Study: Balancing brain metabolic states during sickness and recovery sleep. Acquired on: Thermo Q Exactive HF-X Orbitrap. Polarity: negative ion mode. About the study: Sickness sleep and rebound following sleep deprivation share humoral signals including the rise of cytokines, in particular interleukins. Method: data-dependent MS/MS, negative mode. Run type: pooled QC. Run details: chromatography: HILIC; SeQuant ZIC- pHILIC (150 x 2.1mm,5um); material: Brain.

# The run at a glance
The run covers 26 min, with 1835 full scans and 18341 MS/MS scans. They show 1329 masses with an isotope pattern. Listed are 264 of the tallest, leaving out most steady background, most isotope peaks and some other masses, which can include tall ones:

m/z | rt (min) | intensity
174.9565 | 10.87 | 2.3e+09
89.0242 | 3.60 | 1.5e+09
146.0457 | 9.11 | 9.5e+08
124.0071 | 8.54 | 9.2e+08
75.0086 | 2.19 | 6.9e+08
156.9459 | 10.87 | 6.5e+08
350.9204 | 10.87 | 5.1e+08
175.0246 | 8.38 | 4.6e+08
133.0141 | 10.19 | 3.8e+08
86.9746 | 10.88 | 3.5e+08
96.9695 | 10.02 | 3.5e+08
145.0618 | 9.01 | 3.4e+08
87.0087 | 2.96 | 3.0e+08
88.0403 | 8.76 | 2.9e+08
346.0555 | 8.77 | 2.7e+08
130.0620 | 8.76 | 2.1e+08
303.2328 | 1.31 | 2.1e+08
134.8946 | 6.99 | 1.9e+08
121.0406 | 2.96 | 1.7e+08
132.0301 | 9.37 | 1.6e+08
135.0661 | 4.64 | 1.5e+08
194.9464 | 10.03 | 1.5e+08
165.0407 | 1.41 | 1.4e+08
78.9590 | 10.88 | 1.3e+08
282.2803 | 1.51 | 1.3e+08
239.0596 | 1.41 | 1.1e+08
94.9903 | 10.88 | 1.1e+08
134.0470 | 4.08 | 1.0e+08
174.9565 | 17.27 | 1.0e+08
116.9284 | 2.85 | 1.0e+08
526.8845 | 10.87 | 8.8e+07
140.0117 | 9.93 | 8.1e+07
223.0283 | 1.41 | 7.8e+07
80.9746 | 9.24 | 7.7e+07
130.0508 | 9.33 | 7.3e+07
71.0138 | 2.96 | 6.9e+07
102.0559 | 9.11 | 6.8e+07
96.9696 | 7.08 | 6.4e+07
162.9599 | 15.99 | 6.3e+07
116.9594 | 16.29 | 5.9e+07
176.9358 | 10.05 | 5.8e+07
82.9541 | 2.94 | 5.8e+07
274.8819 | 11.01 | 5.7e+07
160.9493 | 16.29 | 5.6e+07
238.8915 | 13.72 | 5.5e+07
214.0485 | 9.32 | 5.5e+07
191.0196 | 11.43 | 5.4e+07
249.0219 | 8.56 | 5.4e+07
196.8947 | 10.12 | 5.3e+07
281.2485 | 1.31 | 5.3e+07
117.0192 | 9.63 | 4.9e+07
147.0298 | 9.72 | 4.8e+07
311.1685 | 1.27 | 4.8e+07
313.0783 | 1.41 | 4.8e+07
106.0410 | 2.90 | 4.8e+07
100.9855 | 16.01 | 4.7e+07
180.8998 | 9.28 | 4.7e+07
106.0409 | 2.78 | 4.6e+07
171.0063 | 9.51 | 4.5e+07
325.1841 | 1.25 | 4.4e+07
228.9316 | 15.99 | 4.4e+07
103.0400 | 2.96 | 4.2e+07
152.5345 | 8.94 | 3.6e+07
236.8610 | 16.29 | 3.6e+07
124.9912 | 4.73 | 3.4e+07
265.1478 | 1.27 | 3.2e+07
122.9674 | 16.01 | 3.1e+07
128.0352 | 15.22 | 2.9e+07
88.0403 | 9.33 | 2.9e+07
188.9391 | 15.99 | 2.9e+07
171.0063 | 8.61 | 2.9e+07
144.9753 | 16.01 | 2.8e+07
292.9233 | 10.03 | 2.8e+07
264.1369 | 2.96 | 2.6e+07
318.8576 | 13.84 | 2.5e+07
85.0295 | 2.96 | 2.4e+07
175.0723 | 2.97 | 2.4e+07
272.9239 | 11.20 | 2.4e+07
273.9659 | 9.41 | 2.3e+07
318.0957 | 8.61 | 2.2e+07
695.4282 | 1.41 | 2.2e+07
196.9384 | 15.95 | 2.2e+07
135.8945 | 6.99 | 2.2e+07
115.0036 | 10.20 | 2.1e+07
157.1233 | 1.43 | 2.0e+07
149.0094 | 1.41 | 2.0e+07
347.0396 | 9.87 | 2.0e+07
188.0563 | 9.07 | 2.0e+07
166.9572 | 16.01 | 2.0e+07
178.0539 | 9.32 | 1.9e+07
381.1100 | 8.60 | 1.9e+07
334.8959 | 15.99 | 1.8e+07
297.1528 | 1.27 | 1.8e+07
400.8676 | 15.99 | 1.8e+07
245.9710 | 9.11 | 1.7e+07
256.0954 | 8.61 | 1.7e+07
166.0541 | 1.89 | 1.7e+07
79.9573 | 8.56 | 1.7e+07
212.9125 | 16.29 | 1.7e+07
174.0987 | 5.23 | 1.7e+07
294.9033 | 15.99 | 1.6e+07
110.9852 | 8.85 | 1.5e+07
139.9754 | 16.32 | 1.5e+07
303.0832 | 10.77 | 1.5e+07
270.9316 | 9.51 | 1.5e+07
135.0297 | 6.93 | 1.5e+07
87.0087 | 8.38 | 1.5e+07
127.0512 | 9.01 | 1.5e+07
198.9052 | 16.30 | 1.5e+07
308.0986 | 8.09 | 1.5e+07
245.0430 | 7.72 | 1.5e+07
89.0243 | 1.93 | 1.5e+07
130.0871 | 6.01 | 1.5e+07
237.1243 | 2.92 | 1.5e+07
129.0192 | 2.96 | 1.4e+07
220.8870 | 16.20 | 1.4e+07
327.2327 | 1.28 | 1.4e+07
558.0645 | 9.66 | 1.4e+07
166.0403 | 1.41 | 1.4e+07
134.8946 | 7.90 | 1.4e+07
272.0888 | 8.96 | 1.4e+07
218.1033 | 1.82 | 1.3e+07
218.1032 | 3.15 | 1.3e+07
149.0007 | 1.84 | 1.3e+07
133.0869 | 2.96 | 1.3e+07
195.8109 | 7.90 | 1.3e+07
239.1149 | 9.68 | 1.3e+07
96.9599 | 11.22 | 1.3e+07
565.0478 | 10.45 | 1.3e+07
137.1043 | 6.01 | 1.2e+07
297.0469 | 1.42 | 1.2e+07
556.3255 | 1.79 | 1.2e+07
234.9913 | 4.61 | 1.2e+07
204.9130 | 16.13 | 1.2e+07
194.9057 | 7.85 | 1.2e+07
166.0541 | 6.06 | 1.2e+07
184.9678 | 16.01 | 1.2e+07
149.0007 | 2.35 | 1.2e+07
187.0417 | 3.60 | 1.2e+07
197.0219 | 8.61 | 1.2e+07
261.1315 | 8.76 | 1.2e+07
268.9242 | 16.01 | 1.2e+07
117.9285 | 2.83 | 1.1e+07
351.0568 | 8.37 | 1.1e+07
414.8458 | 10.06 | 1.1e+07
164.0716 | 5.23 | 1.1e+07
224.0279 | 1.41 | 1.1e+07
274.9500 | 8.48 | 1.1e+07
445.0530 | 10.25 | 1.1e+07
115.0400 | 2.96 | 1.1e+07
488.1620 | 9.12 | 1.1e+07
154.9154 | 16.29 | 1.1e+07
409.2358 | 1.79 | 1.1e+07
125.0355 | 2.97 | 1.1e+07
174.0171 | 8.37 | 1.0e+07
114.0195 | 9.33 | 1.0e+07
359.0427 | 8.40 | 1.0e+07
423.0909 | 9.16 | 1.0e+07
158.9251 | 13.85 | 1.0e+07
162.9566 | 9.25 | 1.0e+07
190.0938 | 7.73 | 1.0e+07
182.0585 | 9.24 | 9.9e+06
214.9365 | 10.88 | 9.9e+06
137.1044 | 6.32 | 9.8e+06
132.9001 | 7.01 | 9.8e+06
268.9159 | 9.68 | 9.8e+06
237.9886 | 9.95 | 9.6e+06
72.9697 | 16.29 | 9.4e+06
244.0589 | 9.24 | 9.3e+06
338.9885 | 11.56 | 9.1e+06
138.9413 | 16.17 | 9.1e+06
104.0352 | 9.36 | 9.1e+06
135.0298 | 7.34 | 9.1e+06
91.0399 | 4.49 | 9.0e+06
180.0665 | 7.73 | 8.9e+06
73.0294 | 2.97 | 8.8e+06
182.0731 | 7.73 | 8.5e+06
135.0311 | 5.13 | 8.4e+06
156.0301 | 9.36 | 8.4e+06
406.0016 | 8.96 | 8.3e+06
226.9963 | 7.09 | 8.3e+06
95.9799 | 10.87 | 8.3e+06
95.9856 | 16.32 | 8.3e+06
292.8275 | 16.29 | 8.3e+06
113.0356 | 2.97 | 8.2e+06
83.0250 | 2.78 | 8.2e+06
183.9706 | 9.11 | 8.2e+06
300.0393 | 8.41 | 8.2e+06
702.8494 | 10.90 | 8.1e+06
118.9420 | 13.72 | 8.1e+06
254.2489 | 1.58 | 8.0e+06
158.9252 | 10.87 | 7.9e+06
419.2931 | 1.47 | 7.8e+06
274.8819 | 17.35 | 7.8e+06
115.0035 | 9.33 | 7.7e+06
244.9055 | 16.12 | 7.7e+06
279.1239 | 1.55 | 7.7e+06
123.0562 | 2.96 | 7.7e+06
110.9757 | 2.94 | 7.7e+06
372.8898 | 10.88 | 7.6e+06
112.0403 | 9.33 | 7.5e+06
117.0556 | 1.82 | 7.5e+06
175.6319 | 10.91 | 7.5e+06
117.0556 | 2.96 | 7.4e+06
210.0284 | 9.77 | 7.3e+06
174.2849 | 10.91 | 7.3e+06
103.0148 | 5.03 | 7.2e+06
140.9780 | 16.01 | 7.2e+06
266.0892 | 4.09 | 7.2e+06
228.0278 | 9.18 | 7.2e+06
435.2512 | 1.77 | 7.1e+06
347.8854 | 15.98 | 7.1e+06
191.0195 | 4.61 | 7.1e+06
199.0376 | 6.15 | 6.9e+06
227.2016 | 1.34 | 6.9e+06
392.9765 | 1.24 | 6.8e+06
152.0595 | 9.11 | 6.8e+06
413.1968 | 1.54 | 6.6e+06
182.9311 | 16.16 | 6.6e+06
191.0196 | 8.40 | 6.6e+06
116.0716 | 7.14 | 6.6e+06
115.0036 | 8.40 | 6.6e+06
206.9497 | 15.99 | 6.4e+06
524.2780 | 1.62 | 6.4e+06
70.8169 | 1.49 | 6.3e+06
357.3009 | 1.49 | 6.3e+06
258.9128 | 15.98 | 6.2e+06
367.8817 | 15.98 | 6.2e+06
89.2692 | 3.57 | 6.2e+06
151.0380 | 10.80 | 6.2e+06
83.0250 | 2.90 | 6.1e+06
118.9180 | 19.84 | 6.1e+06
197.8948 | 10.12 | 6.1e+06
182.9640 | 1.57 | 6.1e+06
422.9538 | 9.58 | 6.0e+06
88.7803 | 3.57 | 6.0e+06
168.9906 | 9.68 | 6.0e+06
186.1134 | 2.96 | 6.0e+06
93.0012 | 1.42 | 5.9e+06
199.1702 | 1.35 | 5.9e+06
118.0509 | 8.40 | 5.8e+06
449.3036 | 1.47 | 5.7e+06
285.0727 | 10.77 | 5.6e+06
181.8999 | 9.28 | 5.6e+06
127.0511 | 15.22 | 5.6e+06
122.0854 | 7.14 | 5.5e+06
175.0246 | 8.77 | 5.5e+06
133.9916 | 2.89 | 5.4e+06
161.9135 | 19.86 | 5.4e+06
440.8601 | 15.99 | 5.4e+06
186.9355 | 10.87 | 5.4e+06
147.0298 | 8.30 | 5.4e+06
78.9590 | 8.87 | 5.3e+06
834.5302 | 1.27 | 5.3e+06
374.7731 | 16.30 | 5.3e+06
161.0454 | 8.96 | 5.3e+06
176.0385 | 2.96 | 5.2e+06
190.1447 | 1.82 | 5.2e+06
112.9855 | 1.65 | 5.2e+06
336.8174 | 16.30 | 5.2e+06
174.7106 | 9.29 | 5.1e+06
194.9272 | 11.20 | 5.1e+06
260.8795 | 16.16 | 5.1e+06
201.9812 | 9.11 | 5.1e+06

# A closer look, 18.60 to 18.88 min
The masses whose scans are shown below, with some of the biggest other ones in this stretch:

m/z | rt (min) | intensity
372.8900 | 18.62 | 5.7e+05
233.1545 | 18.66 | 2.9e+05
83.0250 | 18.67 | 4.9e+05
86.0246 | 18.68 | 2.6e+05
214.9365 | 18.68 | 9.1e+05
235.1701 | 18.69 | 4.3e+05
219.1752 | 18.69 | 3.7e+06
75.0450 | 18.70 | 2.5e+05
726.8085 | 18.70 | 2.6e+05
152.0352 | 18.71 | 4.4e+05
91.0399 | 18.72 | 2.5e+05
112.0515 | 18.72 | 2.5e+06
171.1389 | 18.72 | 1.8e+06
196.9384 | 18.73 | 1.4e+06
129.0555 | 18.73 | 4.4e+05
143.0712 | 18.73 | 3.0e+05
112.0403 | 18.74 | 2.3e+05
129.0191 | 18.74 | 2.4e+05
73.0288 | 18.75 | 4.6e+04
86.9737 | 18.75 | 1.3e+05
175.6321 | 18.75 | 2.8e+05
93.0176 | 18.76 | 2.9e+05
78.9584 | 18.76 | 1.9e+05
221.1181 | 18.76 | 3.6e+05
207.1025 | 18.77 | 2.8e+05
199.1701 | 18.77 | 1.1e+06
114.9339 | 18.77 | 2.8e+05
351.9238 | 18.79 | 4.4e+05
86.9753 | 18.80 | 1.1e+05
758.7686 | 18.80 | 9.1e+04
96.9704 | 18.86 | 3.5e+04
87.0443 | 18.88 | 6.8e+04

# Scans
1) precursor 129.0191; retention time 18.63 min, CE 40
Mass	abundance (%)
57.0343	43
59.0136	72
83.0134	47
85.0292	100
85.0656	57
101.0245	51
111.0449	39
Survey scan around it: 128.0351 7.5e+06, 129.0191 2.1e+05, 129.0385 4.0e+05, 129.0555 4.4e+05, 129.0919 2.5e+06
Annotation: The ion is C5H5O4-. (p = 1.00).
Fragment ions: 101.0245 = C4H5O3- (CO lost) | 85.0292 = C4H5O2- (CO2 lost) | 83.0134 = C4H3O2- (CH2O2 lost) | 59.0136 = C2H3O2- (C3H2O2 lost) | 57.0343 = C3H5O- (C2O3 lost)

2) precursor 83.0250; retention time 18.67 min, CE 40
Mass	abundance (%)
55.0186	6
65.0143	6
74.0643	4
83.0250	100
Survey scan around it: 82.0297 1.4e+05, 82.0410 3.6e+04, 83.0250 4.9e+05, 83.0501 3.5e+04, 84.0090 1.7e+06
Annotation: C3H3N2O-; most likely C3H4N2O as [M-H]-. No structure assigned.

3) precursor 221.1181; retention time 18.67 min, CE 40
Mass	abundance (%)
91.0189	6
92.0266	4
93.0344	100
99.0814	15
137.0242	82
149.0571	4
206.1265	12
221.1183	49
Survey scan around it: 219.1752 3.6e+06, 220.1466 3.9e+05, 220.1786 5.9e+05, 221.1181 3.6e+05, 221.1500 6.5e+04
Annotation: [M-H]- of C13H18O3; a weak lead is Hexyl salicylate, CCCCCCOC(=O)c1ccccc1O or something close to it. (p = 0.51). Likely class: Benzene and substituted derivatives.
Fragment ions: 221.1183 = precursor | 137.0242 = C7H5O3- (C6H12 lost) | 99.0814 = C6H11O- | 93.0344 = C6H5O-
Possible structures for C13H18O3 [M-H]- (probability): Hexyl salicylate, CCCCCCOC(=O)c1ccccc1O (41%) | none of these (59%)

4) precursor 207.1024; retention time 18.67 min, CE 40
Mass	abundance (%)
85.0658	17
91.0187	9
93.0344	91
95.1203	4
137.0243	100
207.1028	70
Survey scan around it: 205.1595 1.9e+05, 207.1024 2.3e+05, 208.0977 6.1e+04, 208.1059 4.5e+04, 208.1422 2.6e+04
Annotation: C12H15O3-; most likely C12H16O3 as [M-H]-. No structure assigned. (p = 1.00). Likely class: Benzene and substituted derivatives.
Fragment ions: 207.1028 = precursor | 137.0243 = C7H5O3- (C5H10 lost) | 93.0344 = C6H5O- | 85.0658 = C5H9O-
Possible structures for C12H16O3 [M-H]- (probability): Isoamyl salicylate, CC(C)CCOC(=O)c1ccccc1O (36%) | Amyl salicylate, CCCCCOC(=O)c1ccccc1O (21%) | 2-methylbutyl 2-hydroxybenzoate, CCC(C)COC(=O)c1ccccc1O (4%) | none of these (39%)

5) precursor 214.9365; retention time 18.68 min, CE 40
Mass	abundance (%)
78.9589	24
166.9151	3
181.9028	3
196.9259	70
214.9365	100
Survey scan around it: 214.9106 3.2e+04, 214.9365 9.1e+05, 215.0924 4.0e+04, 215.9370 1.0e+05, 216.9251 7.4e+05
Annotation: Reads as inorganic or metal-containing ion. (p = 0.80)

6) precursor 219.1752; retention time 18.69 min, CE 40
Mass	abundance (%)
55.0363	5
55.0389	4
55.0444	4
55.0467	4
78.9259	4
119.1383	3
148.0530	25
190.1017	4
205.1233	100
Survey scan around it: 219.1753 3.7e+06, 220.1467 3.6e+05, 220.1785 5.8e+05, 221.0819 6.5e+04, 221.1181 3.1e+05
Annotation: Tentative composition C15H23O-. Some main peaks are unassigned, so the spectrum may be mixed.

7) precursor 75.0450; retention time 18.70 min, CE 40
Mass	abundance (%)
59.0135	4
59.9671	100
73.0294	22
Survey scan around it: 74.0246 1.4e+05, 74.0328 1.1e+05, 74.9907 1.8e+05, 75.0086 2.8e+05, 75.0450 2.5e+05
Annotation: C3H7O2-; most likely C3H8O2 as [M-H]-. No structure assigned. The spectrum may be mixed.

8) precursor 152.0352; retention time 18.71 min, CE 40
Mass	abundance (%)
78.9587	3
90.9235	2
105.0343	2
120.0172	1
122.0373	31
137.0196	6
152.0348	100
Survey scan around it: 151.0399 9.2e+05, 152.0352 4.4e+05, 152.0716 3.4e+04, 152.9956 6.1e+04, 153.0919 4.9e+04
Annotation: C7H6NO3-; most likely C7H7NO3 as [M-H]-. No structure assigned.

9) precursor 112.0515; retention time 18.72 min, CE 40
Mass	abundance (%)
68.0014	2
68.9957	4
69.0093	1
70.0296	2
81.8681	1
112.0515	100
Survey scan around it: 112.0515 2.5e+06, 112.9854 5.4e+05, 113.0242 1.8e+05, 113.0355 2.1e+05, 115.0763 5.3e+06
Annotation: The ion is C4H6N3O-. (p = 0.99).
Fragment ions: 112.0515 = precursor | 70.0296 = C3H4NO- (CH2N2 lost) | 69.0093 = C2HN2O- (C2H5N lost) | 68.0014 = C2N2O-•

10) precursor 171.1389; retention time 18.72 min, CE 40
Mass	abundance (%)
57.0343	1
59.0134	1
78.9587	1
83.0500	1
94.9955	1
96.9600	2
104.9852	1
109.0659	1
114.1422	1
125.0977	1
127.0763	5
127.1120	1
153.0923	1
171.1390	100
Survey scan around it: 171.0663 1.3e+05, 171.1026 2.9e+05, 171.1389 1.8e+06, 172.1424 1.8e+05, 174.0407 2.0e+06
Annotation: C10H19O2-; most likely C10H20O2 as [M-H]-. No structure assigned. (p = 0.95).
Fragment ions: 171.1390 = precursor | 127.1120 = C8H15O- (C2H4O lost) | 127.0763 = C7H11O2- (C3H8 lost) | 125.0977 = C8H13O- (C2H6O lost) | 109.0659 = C7H9O- | 83.0500 = C5H7O- (C5H12O lost) | 59.0134 = C2H3O2- | 57.0343 = C3H5O-

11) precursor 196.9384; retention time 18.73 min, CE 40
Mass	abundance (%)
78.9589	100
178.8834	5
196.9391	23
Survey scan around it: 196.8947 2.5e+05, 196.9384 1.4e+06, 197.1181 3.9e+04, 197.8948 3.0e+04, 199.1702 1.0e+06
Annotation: Likely Medronic acid, O=P(O)(O)CP(=O)(O)O (CH6O6P2, [M+Na-2H]-). (p = 0.76). Likely class: Organic phosphonic acids and derivatives. This ion alone may not settle the call.
Fragment ions: 196.9391 = precursor | 78.9589 = O3P- metaphosphate

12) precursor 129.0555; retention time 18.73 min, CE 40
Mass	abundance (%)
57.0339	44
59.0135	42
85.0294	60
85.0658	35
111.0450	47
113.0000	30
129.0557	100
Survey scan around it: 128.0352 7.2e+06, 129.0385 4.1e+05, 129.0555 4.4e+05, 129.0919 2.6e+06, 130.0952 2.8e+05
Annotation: The ion is C6H9O3-. (p = 1.00).
Fragment ions: 129.0557 = precursor | 111.0450 = C6H7O2- (H2O lost) | 85.0658 = C5H9O- (CO2 lost) | 85.0294 = C4H5O2- (C2H4O lost) | 59.0135 = C2H3O2- (C4H6O lost) | 57.0339 = C3H5O- (C3H4O2 lost)

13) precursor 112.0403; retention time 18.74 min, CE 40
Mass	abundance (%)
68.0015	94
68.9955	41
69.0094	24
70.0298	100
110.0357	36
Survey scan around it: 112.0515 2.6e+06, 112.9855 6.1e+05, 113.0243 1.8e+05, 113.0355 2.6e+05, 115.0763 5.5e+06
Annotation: C5H6NO2-; most likely C5H7NO2 as [M-H]-. No structure assigned. The spectrum may be mixed.

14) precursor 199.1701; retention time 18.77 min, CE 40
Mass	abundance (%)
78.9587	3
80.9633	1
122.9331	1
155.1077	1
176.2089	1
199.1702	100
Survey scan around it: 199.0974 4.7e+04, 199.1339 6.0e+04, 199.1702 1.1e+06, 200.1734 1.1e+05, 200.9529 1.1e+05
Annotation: The ion is C12H23O2-.

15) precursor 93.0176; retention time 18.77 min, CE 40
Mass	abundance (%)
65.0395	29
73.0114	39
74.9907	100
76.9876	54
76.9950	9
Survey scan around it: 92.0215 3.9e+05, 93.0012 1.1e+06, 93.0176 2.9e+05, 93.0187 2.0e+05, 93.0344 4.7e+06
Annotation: Precursor loses HF to 73.0114. The spectrum may be mixed.

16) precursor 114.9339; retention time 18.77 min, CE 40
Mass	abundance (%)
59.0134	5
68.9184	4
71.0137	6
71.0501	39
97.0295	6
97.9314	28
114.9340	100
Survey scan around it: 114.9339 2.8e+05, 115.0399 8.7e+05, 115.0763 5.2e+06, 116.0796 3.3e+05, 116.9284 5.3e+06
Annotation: Unknown. The spectrum may be mixed.

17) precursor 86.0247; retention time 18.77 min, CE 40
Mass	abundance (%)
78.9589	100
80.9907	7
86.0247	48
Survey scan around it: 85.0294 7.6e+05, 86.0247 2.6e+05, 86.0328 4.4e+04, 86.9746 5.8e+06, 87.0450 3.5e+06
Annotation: The ion is C3H4NO2-. This ion alone may not settle the call.

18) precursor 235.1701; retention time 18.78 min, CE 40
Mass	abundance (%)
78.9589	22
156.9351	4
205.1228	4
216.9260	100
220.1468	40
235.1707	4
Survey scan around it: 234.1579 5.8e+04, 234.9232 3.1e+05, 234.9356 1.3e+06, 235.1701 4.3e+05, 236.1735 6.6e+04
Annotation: C15H23O2-; most likely C15H24O2 as [M-H]-. No structure assigned. Some main peaks are unassigned, so the spectrum may be mixed. The spectrum may be mixed.

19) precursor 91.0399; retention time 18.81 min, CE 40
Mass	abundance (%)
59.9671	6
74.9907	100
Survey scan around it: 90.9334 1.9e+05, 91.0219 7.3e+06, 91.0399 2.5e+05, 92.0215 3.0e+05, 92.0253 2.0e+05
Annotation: Tentative composition C3H7O3-. This scan alone may not settle the call. Some main peaks are unassigned, so the spectrum may be mixed. The spectrum may be mixed.

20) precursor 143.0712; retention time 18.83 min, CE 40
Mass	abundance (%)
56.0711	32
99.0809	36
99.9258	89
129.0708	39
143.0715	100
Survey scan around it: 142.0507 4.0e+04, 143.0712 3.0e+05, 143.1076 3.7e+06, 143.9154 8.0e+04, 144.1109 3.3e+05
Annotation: The ion is C7H11O3-. The spectrum may be mixed.

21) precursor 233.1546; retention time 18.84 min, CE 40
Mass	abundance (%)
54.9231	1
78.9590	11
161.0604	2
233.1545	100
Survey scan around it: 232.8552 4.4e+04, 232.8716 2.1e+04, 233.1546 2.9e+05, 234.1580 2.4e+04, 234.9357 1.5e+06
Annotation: Tentative composition C15H21O2-.

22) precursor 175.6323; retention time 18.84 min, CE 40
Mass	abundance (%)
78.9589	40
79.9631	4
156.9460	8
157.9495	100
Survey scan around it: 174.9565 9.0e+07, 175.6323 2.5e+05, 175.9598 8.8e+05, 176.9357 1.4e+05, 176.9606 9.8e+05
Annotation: Reads as inorganic or metal-containing ion. (p = 0.80) The spectrum may be mixed.

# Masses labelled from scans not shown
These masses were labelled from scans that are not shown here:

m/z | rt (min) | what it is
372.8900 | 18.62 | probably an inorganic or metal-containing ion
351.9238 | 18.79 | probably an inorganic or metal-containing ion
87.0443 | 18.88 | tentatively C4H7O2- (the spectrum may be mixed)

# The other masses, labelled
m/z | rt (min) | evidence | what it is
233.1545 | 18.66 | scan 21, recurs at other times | tentatively C15H21O2- (perhaps background, or a peak's tail)
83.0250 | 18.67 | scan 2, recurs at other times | probably C3H4N2O [M-H]- (perhaps background, or a peak's tail)
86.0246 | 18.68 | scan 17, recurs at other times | probably C3H4NO2- (perhaps background, or a peak's tail)
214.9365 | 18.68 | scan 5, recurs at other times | probably an inorganic or metal-containing ion (perhaps background, or a peak's tail)
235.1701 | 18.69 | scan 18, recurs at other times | probably C15H24O2 [M-H]- (the spectrum may be mixed) (perhaps background, or a peak's tail)
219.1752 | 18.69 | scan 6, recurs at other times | tentatively C15H23O- (the spectrum may be mixed) (perhaps background, or a peak's tail)
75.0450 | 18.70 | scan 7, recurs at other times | probably C3H8O2 [M-H]- (the spectrum may be mixed) (perhaps background, or a peak's tail)
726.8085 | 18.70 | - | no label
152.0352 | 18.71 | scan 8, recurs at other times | probably C7H7NO3 [M-H]- (perhaps background, or a peak's tail)
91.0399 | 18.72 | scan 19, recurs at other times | tentatively C3H7O3- (the spectrum may be mixed) (perhaps background, or a peak's tail)
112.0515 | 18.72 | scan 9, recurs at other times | C4H6N3O- (perhaps background, or a peak's tail)
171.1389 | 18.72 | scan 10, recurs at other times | probably C10H20O2 [M-H]- (perhaps background, or a peak's tail)
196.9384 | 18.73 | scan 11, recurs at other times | likely Medronic acid, CH6O6P2 [M+Na-2H]- (perhaps background, or a peak's tail)
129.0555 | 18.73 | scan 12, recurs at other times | C6H9O3- (perhaps background, or a peak's tail)
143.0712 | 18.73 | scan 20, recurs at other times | probably C7H11O3- (the spectrum may be mixed) (perhaps background, or a peak's tail)
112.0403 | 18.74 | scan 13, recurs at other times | probably C5H7NO2 [M-H]- (the spectrum may be mixed) (perhaps background, or a peak's tail)
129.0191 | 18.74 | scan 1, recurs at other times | C5H5O4- (perhaps background, or a peak's tail)
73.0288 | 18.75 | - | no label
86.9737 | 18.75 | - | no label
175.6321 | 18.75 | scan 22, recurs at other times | probably an inorganic or metal-containing ion (perhaps background, or a peak's tail)
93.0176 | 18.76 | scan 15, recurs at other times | no label (perhaps background, or a peak's tail)
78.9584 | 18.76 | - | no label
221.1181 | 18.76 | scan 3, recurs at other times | tentatively Hexyl salicylate or an isomer, C13H18O3 [M-H]- (perhaps background, or a peak's tail)
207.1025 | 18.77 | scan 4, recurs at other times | probably C12H16O3 [M-H]- (perhaps background, or a peak's tail)
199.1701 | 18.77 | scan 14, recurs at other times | probably C12H23O2- (perhaps background, or a peak's tail)
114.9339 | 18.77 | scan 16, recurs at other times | no label (perhaps background, or a peak's tail)
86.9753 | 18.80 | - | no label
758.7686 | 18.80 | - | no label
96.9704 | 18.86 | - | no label